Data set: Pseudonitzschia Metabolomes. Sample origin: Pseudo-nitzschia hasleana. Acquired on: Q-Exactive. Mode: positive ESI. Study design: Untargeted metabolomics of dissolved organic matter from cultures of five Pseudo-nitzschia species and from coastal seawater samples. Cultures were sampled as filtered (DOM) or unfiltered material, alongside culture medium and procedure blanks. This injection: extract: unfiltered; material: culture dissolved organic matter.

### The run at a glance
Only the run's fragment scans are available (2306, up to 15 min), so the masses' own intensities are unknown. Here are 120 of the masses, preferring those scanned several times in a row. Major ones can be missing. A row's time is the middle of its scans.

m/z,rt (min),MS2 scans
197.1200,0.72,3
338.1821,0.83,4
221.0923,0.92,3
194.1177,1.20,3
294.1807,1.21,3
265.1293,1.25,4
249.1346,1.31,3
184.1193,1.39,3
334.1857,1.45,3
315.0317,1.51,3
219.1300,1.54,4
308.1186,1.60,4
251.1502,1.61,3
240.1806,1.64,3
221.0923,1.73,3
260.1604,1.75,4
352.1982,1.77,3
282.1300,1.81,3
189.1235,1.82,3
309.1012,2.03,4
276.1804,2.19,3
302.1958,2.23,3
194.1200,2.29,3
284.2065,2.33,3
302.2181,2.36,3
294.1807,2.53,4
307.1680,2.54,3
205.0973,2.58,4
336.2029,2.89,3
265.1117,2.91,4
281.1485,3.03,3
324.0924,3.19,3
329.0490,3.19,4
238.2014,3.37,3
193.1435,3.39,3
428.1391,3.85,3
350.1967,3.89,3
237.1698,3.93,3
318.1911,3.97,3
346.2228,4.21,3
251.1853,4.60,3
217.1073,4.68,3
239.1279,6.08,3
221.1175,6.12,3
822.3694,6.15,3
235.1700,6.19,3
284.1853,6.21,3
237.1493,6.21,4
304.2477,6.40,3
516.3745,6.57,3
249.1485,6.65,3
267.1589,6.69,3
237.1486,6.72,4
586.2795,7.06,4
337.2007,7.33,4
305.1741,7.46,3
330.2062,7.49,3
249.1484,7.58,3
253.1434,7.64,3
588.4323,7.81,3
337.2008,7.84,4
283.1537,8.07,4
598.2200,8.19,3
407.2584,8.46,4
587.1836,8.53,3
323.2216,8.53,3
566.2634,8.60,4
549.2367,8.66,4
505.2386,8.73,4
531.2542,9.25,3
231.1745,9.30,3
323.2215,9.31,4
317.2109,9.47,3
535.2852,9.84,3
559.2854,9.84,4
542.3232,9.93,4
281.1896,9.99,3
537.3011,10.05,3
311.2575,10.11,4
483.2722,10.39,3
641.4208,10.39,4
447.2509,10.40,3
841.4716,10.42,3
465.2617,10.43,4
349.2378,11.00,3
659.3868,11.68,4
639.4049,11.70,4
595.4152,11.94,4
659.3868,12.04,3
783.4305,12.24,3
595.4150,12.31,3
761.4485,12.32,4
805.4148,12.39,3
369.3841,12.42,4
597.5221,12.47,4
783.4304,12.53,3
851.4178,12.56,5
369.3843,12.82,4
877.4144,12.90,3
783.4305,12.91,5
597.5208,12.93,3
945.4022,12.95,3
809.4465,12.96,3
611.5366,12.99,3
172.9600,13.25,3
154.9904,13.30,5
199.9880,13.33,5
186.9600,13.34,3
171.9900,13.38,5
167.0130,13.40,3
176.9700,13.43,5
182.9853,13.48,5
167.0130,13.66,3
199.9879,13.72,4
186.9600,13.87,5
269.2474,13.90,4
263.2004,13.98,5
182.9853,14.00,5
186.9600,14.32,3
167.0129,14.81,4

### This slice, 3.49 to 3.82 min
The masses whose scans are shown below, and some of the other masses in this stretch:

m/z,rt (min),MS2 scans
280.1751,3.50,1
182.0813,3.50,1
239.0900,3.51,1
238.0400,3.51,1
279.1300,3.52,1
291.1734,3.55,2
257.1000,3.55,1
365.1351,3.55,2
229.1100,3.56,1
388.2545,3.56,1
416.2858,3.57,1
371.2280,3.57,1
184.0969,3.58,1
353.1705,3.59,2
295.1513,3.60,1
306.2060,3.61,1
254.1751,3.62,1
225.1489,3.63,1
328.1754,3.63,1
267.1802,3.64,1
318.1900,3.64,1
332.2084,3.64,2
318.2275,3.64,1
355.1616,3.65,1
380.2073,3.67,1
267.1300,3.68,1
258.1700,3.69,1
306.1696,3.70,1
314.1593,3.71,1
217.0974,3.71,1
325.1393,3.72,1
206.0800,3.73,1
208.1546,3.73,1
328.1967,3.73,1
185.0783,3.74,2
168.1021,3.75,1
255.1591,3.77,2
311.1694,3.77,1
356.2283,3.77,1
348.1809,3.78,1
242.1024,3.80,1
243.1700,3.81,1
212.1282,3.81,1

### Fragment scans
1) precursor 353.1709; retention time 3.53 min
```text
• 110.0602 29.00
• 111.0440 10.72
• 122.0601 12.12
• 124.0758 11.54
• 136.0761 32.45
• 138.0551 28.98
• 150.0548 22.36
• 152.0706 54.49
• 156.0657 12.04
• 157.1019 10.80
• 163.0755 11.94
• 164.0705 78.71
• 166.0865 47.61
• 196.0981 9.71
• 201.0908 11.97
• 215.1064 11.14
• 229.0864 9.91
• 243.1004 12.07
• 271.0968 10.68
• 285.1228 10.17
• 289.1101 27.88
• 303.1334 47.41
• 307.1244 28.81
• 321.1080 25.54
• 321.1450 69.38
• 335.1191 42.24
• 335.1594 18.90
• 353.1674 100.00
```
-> Losses from the precursor: CH4O to 321.1450. Candidate ion formulas, none certain: C17H25N2O6+, score 0.73. If right, neutral C17H24N2O6, [M+H]+. Under C17H25N2O6+: assigned ions: 335.1594 C17H23N2O5+, 321.1450 C16H21N2O5+, 303.1334 C16H19N2O4+, 285.1228 C16H17N2O3+, 271.0968 C16H15O4+, 229.0864 C14H13O3+, 215.1064 C14H15O2+, 201.0908 C13H13O2+, 166.0865 C9H12NO2+, 164.0705 C9H10NO2+, 163.0755 C10H11O2+, 157.1019 C12H13+, 156.0657 C7H10NO3+, 152.0706 C8H10NO2+, 150.0548 C8H8NO2+, 138.0551 C7H8NO2+, 136.0761 C8H10NO+, 124.0758 C7H10NO+, 122.0601 C7H8NO+, 111.0440 C6H7O2+, 110.0602 C6H8NO+.

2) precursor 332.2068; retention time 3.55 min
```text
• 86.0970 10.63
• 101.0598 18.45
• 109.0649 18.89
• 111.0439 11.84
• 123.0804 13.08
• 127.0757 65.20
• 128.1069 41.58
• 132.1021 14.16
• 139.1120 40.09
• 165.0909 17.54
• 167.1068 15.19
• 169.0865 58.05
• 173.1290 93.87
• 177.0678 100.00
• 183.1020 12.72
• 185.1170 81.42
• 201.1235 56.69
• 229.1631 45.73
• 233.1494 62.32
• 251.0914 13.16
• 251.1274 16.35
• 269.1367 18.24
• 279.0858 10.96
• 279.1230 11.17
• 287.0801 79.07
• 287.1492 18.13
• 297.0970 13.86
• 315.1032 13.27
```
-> Best ion formula, uncertain: C16H30NO6+. A better scan would help confirm this.

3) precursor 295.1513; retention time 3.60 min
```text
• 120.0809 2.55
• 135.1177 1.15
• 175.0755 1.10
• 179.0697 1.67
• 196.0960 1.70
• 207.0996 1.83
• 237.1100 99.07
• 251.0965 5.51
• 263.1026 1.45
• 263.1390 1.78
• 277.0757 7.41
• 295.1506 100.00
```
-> Best ion formula, uncertain: C14H24NaO5+. Another ion of the same compound would help confirm this. (p = 0.57).
Peak formulas, by exact mass:
- 237.1100 C11H18NaO4+ (C3H6O lost)
- 295.1506 C14H24NaO5+ (precursor)

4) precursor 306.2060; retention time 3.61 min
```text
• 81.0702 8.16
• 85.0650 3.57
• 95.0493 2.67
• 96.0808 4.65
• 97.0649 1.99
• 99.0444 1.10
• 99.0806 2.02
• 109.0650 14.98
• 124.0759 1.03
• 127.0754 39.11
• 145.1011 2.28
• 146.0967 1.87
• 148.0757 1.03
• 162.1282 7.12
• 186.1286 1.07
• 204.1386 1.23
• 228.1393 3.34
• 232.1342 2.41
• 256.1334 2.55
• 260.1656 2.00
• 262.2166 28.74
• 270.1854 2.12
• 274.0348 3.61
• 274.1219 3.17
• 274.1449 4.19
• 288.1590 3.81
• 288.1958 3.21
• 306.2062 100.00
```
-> Best ion formula, uncertain: C18H28NO3+. (p = 0.68).
Peak formulas, by exact mass:
- 81.0702 C6H9+
- 85.0650 C5H9O+
- 95.0493 C6H7O+
- 96.0808 C6H10N+
- 97.0649 C6H9O+
- 99.0806 C6H11O+
- 109.0650 C7H9O+ (C11H19NO2 lost)
- 127.0754 C7H11O2+ (C11H17NO lost)
- 145.1011 C11H13+ (C7H15NO3 lost)
- 146.0967 C10H12N+ (C8H16O3 lost)
- 162.1282 C11H16N+ (C7H12O3 lost)
- 228.1393 C15H18NO+
- 232.1342 C14H18NO2+ (C4H10O lost)
- 260.1656 C16H22NO2+ (C2H6O lost)
- 262.2166 C17H28NO+ (CO2 lost)
- 270.1854 C18H24NO+ (2 H2O lost)
- 288.1958 C18H26NO2+ (H2O lost)
- 306.2062 C18H28NO3+ (precursor)

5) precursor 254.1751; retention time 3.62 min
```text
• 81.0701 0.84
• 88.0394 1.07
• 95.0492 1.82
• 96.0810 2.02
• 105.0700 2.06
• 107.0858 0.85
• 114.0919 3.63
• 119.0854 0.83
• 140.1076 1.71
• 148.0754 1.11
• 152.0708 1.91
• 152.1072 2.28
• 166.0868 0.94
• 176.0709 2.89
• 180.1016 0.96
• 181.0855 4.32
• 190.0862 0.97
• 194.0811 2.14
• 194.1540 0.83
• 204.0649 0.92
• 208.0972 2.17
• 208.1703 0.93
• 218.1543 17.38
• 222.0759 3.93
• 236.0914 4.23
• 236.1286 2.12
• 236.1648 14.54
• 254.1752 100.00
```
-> The ion is C14H24NO3+. (p = 0.99).
Peak formulas, by exact mass:
- 81.0701 C6H9+ (C8H15NO3 lost)
- 88.0394 C3H6NO2+ (C11H18O lost)
- 95.0492 C6H7O+ (C8H17NO2 lost)
- 96.0810 C6H10N+ (C8H14O3 lost)
- 105.0700 C8H9+ (C6H15NO3 lost)
- 107.0858 C8H11+ (C6H13NO3 lost)
- 114.0919 C6H12NO+ (C8H12O2 lost)
- 119.0854 C9H11+ (C5H13NO3 lost)
- 140.1076 C8H14NO+ (C6H10O2 lost)
- 152.0708 C8H10NO2+ (C6H14O lost)
- 152.1072 C9H14NO+ (C5H10O2 lost)
- 166.0868 C9H12NO2+ (C5H12O lost)
- 180.1016 C10H14NO2+ (C4H10O lost)
- 181.0855 C10H13O3+ (C4H11N lost)
- 194.1540 C12H20NO+ (C2H4O2 lost)
- 208.1703 C13H22NO+ (CH2O2 lost)
- 218.1543 C14H20NO+ (2 H2O lost)
- 236.1648 C14H22NO2+ (H2O lost)
- 254.1752 C14H24NO3+ (precursor)

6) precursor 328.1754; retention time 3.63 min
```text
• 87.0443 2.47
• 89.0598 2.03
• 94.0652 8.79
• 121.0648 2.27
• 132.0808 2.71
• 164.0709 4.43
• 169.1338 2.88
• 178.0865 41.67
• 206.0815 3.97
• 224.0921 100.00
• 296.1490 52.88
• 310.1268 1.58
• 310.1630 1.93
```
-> Best ion formula, uncertain: C16H26NO6+. (p = 0.60).
Peak formulas, by exact mass:
- 94.0652 C6H8N+
- 164.0709 C9H10NO2+ (C7H16O4 lost)
- 178.0865 C10H12NO2+ (C6H14O4 lost)
- 224.0921 C11H14NO4+ (C5H12O2 lost)
- 296.1490 C15H22NO5+ (CH4O lost)

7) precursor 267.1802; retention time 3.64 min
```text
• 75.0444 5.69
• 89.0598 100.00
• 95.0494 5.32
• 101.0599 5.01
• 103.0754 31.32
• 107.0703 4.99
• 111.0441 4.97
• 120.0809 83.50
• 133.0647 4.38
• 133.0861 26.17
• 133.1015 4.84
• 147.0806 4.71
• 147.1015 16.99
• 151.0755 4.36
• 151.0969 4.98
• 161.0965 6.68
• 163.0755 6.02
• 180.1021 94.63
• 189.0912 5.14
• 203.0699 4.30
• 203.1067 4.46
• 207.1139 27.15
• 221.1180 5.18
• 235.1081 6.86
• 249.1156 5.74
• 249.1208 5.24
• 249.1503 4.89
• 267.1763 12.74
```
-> Fragments with one fitting formula: 147.1015 C7H15O3+, 133.0861 C6H13O3+, 120.0809 C8H10N+, 103.0754 C5H11O2+, 89.0598 C4H9O2+, 75.0444 C3H7O2+.

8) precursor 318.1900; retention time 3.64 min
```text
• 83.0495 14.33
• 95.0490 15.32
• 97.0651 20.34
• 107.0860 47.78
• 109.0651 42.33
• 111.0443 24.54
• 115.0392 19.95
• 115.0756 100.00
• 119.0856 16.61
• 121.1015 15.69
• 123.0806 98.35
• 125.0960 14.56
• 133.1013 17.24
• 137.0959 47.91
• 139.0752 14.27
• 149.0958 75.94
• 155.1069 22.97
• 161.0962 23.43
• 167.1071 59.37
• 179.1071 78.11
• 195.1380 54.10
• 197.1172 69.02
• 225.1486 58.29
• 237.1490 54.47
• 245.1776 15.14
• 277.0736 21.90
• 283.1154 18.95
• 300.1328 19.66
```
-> Best ion formula, uncertain: C15H28NO6+. A better scan would help confirm this. (p = 0.60).
Peak formulas, by exact mass:
- 83.0495 C5H7O+
- 95.0490 C6H7O+
- 97.0651 C6H9O+
- 107.0860 C8H11+
- 109.0651 C7H9O+
- 111.0443 C6H7O2+
- 115.0392 C5H7O3+
- 115.0756 C6H11O2+
- 119.0856 C9H11+
- 121.1015 C9H13+ (C6H15NO6 lost)
- 123.0806 C8H11O+ (C7H17NO5 lost)
- 125.0960 C8H13O+ (C7H15NO5 lost)
- 133.1013 C10H13+
- 137.0959 C9H13O+ (C6H15NO5 lost)
- 139.0752 C8H11O2+ (C7H17NO4 lost)
- 149.0958 C10H13O+
- 155.1069 C9H15O2+ (C6H13NO4 lost)
- 161.0962 C11H13O+
- 167.1071 C10H15O2+ (C5H13NO4 lost)
- 195.1380 C12H19O2+ (C3H9NO4 lost)
- 197.1172 C11H17O3+ (C4H11NO3 lost)
- 225.1486 C13H21O3+ (C2H7NO3 lost)
- 237.1490 C14H21O3+

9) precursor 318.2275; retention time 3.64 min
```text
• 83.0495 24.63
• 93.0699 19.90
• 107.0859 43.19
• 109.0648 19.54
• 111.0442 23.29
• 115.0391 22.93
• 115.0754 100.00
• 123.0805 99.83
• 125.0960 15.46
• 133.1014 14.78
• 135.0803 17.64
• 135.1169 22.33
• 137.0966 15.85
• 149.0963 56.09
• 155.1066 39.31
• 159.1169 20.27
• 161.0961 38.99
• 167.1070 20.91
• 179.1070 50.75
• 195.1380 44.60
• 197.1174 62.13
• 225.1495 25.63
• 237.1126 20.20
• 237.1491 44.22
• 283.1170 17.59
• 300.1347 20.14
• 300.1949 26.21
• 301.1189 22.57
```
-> Best ion formula, uncertain: C16H32NO5+. (p = 0.65).
Peak formulas, by exact mass:
- 83.0495 C5H7O+
- 93.0699 C7H9+
- 107.0859 C8H11+
- 109.0648 C7H9O+
- 111.0442 C6H7O2+
- 115.0391 C5H7O3+
- 115.0754 C6H11O2+
- 123.0805 C8H11O+
- 125.0960 C8H13O+ (C8H19NO4 lost)
- 133.1014 C10H13+
- 135.0803 C9H11O+
- 135.1169 C10H15+
- 137.0966 C9H13O+
- 149.0963 C10H13O+
- 155.1066 C9H15O2+ (C7H17NO3 lost)
- 159.1169 C12H15+
- 161.0961 C11H13O+
- 167.1070 C10H15O2+
- 225.1495 C13H21O3+
- 237.1491 C14H21O3+

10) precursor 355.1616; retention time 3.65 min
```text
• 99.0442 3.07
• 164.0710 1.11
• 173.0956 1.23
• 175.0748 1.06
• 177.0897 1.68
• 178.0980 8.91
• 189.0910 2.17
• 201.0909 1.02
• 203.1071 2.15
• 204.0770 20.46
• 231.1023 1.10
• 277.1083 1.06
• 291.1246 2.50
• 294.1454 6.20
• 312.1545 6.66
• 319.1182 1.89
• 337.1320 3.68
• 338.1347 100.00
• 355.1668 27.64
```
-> Best ion formula, uncertain: C15H23N4O6+. (p = 0.81).
Peak formulas, by exact mass:
- 178.0980 C9H12N3O+ (C6H11NO5 lost)
- 204.0770 C10H10N3O2+ (C5H13NO4 lost)
- 294.1454 C14H20N3O4+ (CH3NO2 lost)
- 312.1545 C14H22N3O5+ (HNCO lost)
- 338.1347 C15H20N3O6+ (NH3 lost)

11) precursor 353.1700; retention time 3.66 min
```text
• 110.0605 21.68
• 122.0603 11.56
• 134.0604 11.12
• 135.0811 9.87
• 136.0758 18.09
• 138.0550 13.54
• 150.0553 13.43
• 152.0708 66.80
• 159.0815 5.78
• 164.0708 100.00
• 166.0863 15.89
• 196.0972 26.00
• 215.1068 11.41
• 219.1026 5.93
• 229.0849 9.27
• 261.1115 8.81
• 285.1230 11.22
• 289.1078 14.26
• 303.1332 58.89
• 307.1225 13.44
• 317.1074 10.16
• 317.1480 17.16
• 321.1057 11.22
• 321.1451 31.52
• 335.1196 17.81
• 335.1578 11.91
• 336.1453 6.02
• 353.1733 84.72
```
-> Losses from the precursor: CH4O to 321.1451, 2 H2O to 317.1480. Candidate ion formulas, none certain: C17H25N2O6+, score 0.85. If right, neutral C17H24N2O6, [M+H]+. Under C17H25N2O6+: assigned product ions: 336.1453 C17H22NO6+, 321.1451 C16H21N2O5+, 303.1332 C16H19N2O4+, 289.1078 C16H17O5+, 285.1230 C16H17N2O3+, 261.1115 C15H17O4+, 219.1026 C13H15O3+, 215.1068 C14H15O2+, 196.0972 C10H14NO3+, 166.0863 C9H12NO2+, 164.0708 C9H10NO2+, 159.0815 C11H11O+, 152.0708 C8H10NO2+, 150.0553 C8H8NO2+, 138.0550 C7H8NO2+, 136.0758 C8H10NO+, 135.0811 C9H11O+, 134.0604 C8H8NO+, 122.0603 C7H8NO+, 110.0605 C6H8NO+.

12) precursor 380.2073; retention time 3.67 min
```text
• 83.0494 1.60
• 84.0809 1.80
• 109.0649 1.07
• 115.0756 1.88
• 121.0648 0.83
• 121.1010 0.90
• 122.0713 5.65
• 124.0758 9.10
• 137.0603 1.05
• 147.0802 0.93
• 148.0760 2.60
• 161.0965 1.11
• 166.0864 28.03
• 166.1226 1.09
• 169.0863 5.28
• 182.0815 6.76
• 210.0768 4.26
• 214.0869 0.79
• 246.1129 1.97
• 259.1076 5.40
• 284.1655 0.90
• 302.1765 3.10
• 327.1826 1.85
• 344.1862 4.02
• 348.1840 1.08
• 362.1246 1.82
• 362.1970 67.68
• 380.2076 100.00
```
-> Likely formula C20H29NO6 ([M+H]+, ion C20H30NO6+). (p = 0.83).
Peak formulas, by exact mass:
- 124.0758 C7H10NO+
- 166.0864 C9H12NO2+
- 169.0863 C9H13O3+
- 182.0815 C9H12NO3+ (C11H18O3 lost)
- 210.0768 C10H12NO4+ (C10H18O2 lost)
- 302.1765 C18H24NO3+ (C2H6O3 lost)
- 344.1862 C20H26NO4+ (2 H2O lost)
- 362.1970 C20H28NO5+ (H2O lost)
- 380.2076 C20H30NO6+ (precursor)

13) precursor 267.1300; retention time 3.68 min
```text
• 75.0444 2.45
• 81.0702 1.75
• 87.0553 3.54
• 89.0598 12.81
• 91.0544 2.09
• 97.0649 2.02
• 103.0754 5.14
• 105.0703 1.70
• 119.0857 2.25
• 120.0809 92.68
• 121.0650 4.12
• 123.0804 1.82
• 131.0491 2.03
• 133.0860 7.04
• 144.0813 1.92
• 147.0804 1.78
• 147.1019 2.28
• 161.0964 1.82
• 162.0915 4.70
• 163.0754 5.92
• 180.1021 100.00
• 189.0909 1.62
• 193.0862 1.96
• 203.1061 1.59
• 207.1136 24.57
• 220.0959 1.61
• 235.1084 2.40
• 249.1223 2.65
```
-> Fragments with one fitting formula: 133.0860 C6H13O3+, 103.0754 C5H11O2+, 89.0598 C4H9O2+.

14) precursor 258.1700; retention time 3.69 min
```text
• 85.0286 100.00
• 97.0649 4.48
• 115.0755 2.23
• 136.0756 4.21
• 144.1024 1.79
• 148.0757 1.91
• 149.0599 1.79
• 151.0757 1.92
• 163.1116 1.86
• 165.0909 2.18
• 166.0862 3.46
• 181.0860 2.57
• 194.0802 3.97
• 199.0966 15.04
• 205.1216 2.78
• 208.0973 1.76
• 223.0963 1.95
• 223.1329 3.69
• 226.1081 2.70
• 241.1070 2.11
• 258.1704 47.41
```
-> Level 3: CAR 6:1 | C13H23NO4 | [M+H]+.
Peak formulas, by exact mass:
- 85.0286 C4H5O2+ (C9H19NO2 lost)
- 97.0649 C6H9O+ (C7H15NO3 lost)
- 136.0756 C8H10NO+
- 199.0966 C10H15O4+ (C3H9N lost)
- 258.1704 C13H24NO4+ (precursor)

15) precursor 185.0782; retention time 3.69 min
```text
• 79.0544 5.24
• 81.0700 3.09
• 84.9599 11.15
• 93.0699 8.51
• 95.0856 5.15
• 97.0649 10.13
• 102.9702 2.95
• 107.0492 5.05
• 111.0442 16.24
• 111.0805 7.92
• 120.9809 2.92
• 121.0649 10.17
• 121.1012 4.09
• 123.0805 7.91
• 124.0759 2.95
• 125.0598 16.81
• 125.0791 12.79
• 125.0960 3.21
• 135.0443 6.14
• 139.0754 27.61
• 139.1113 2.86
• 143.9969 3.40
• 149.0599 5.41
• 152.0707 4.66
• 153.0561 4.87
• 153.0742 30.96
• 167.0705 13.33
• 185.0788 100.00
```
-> Fragments with one fitting formula: 111.0442 C6H7O2+.

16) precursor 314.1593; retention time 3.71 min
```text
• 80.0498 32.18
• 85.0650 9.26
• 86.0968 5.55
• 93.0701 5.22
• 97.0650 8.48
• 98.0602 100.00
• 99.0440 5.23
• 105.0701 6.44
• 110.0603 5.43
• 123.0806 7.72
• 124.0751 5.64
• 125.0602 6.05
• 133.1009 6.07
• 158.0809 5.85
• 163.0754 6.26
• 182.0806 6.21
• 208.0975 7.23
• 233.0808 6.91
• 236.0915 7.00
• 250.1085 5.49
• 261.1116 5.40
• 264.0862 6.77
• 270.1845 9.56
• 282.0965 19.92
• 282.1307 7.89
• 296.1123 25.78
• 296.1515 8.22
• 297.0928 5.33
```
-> Best ion formula, uncertain: C15H24NO6+. (p = 0.60).
Peak formulas, by exact mass:
- 80.0498 C5H6N+
- 85.0650 C5H9O+
- 86.0968 C5H12N+
- 93.0701 C7H9+
- 97.0650 C6H9O+
- 98.0602 C5H8NO+
- 99.0440 C5H7O2+
- 105.0701 C8H9+
- 110.0603 C6H8NO+
- 123.0806 C8H11O+ (C7H13NO5 lost)
- 124.0751 C7H10NO+ (C8H14O5 lost)
- 125.0602 C7H9O2+ (C8H15NO4 lost)
- 133.1009 C10H13+ (C5H11NO6 lost)
- 158.0809 C7H12NO3+ (C8H12O3 lost)
- 163.0754 C10H11O2+ (C5H13NO4 lost)
- 182.0806 C9H12NO3+ (C6H12O3 lost)
- 208.0975 C11H14NO3+ (C4H10O3 lost)
- 233.0808 C13H13O4+
- 236.0915 C12H14NO4+
- 250.1085 C13H16NO4+
- 261.1116 C15H17O4+ (2 H2O + NH3 lost)

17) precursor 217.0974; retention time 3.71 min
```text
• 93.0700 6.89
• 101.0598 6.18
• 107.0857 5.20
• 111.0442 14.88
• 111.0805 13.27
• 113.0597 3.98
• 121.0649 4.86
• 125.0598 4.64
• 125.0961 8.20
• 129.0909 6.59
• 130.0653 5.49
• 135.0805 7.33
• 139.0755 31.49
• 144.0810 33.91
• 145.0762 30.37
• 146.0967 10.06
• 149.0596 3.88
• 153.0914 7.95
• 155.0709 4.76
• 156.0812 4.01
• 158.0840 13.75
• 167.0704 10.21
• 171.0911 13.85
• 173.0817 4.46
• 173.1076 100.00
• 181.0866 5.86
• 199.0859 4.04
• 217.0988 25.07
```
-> The ion is C12H13N2O2+. (p = 1.00).
Peak formulas, by exact mass:
- 93.0700 C7H9+ (C5H4N2O2 lost)
- 101.0598 C5H9O2+ (C7H4N2 lost)
- 107.0857 C8H11+ (C4H2N2O2 lost)
- 111.0442 C6H7O2+ (C6H6N2 lost)
- 121.0649 C8H9O+ (C4H4N2O lost)
- 125.0598 C7H9O2+ (C5H4N2 lost)
- 130.0653 C9H8N+ (C3H5NO2 lost)
- 135.0805 C9H11O+ (C3H2N2O lost)
- 139.0755 C8H11O2+ (C4H2N2 lost)
- 144.0810 C10H10N+ (C2H3NO2 lost)
- 145.0762 C9H9N2+ (C3H4O2 lost)
- 146.0967 C10H12N+ (C2HNO2 lost)
- 156.0812 C11H10N+ (CH3NO2 lost)
- 158.0840 C10H10N2+•
- 171.0911 C11H11N2+ (CH2O2 lost)
- 173.1076 C11H13N2+ (CO2 lost)
- 199.0859 C12H11N2O+ (H2O lost)
- 217.0988 C12H13N2O2+ (precursor)

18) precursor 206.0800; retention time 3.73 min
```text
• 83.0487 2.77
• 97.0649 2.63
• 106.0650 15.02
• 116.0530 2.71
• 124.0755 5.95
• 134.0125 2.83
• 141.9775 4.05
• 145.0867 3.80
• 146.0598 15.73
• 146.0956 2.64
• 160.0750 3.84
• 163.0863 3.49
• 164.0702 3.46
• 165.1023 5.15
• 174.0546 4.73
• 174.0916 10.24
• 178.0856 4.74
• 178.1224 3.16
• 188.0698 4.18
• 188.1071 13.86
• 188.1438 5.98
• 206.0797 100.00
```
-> Losses from the precursor: H2O to 188.0698, CO to 178.0856, CH4O to 174.0546, C2H4O2 to 146.0598. Fragments with one fitting formula: 145.0867 C7H13O3+, 106.0650 C7H8N+, 97.0649 C6H9O+.

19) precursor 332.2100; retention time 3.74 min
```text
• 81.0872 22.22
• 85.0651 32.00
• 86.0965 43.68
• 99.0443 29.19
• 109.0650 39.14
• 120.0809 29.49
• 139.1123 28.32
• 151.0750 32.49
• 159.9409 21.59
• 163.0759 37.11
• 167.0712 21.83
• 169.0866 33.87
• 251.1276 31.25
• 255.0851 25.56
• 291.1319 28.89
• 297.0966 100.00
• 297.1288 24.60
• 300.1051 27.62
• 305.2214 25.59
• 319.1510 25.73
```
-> Fragments with one fitting formula: 139.1123 C9H15O+, 120.0809 C8H10N+, 109.0650 C7H9O+, 99.0443 C5H7O2+, 86.0965 C5H12N+, 85.0651 C5H9O+.

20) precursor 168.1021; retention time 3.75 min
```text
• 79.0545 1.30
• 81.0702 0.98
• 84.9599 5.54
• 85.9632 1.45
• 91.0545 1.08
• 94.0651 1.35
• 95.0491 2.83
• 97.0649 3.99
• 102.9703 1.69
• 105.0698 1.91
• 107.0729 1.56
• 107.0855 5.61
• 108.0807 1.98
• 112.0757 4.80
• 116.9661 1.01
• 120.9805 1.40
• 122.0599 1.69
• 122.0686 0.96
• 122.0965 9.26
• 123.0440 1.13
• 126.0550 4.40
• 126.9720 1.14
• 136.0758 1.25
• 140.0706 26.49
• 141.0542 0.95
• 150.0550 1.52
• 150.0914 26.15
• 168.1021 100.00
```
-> [M+H]+ of C9H13NO2, probably pyrithyldione, CCC1(CC)C(=O)C=CN=C1O. (p = 0.77).
Peak formulas, by exact mass:
- 79.0545 C6H7+ (C3H7NO2 lost)
- 91.0545 C7H7+ (C2H7NO2 lost)
- 94.0651 C6H8N+ (C3H6O2 lost)
- 95.0491 C6H7O+ (C3H7NO lost)
- 97.0649 C6H9O+ (C3H5NO lost)
- 105.0698 C8H9+ (CH5NO2 lost)
- 107.0855 C8H11+ (CH3NO2 lost)
- 108.0807 C7H10N+ (C2H4O2 lost)
- 112.0757 C6H10NO+ (C3H4O lost)
- 122.0599 C7H8NO+ (C2H6O lost)
- 122.0965 C8H12N+ (CH2O2 lost)
- 123.0440 C7H7O2+ (C2H7N lost)
- 126.0550 C6H8NO2+ (C3H6 lost)
- 136.0758 C8H10NO+ (CH4O lost)
- 140.0706 C7H10NO2+ (C2H4 lost)
- 150.0914 C9H12NO+ (H2O lost)
- 168.1021 C9H14NO2+ (precursor)
Possible structures for C9H13NO2 [M+H]+ (probability):
- 0.77 pyrithyldione, CCC1(CC)C(=O)C=CN=C1O
- 0.09 3-(dimethylamino)-5-ethenyl-5-hydroxycyclopent-2-en-1-one, C=CC1(O)CC(N(C)C)=CC1=O
- 0.14 other

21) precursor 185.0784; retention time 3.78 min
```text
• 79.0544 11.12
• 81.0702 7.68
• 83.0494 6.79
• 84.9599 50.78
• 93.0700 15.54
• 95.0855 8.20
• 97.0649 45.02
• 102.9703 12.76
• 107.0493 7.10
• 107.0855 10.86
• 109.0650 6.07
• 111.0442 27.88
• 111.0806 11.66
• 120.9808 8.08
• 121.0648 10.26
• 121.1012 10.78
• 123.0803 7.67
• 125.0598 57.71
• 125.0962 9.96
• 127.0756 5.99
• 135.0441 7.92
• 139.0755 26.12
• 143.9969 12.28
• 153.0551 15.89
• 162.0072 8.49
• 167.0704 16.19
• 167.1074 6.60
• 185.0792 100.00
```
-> The ion is C7H14NaO4+. Another ion of the same compound would help confirm this.

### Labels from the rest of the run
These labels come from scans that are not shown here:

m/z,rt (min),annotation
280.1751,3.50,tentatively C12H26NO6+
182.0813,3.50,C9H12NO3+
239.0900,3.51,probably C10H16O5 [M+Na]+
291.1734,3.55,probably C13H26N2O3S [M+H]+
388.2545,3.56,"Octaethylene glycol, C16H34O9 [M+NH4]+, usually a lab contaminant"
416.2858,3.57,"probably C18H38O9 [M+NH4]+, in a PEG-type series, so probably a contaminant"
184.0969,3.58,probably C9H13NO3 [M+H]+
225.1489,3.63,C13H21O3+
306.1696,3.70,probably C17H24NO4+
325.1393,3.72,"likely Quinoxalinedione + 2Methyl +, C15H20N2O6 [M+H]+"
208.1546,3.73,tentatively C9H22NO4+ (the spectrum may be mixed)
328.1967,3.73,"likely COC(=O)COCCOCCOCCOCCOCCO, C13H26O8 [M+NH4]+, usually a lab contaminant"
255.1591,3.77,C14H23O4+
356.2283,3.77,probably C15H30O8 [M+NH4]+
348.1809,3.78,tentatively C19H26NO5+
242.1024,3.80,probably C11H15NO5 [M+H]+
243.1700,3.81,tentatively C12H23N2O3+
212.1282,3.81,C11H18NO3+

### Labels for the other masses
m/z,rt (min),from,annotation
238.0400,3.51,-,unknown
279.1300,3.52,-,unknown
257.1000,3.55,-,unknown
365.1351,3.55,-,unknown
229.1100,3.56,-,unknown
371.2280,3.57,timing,"probably [M+H]+ of the molecule that gives 388.2545 (Octaethylene glycol), usually a lab contaminant"
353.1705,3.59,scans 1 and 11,unknown
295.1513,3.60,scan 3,tentatively C14H24NaO5+
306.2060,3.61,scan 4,tentatively C18H28NO3+
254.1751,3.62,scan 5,C14H24NO3+
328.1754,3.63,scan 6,tentatively C16H26NO6+
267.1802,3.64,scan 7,unknown
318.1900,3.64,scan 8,tentatively C15H28NO6+
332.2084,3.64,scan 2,tentatively C16H30NO6+
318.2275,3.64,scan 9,tentatively C16H32NO5+
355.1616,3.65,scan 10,tentatively C15H23N4O6+
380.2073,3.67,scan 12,probably C20H29NO6 [M+H]+
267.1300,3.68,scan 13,unknown
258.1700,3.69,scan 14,"CAR 6:1, C13H23NO4 [M+H]+"
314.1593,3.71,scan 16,tentatively C15H24NO6+
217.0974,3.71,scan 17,C12H13N2O2+
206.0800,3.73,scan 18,unknown
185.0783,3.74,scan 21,probably C7H14NaO4+
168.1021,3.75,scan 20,"likely pyrithyldione, C9H13NO2 [M+H]+"
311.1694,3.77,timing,"probably [M+H]+ of the molecule that gives 328.1967 (likely COC(=O)COCCOCCOCCOCCOCCO), usually a lab contaminant"

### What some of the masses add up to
- At 3.56 min, 2 masses probably come from one molecule, Octaethylene glycol (C16H34O9), usually a lab contaminant: 388.2545 [M+NH4]+ and 371.2280 [M+H]+.
- At 3.73 min, 2 masses probably come from one molecule, likely COC(=O)COCCOCCOCCOCCOCCO (C13H26O8), usually a lab contaminant: 328.1967 [M+NH4]+ and 311.1694 [M+H]+.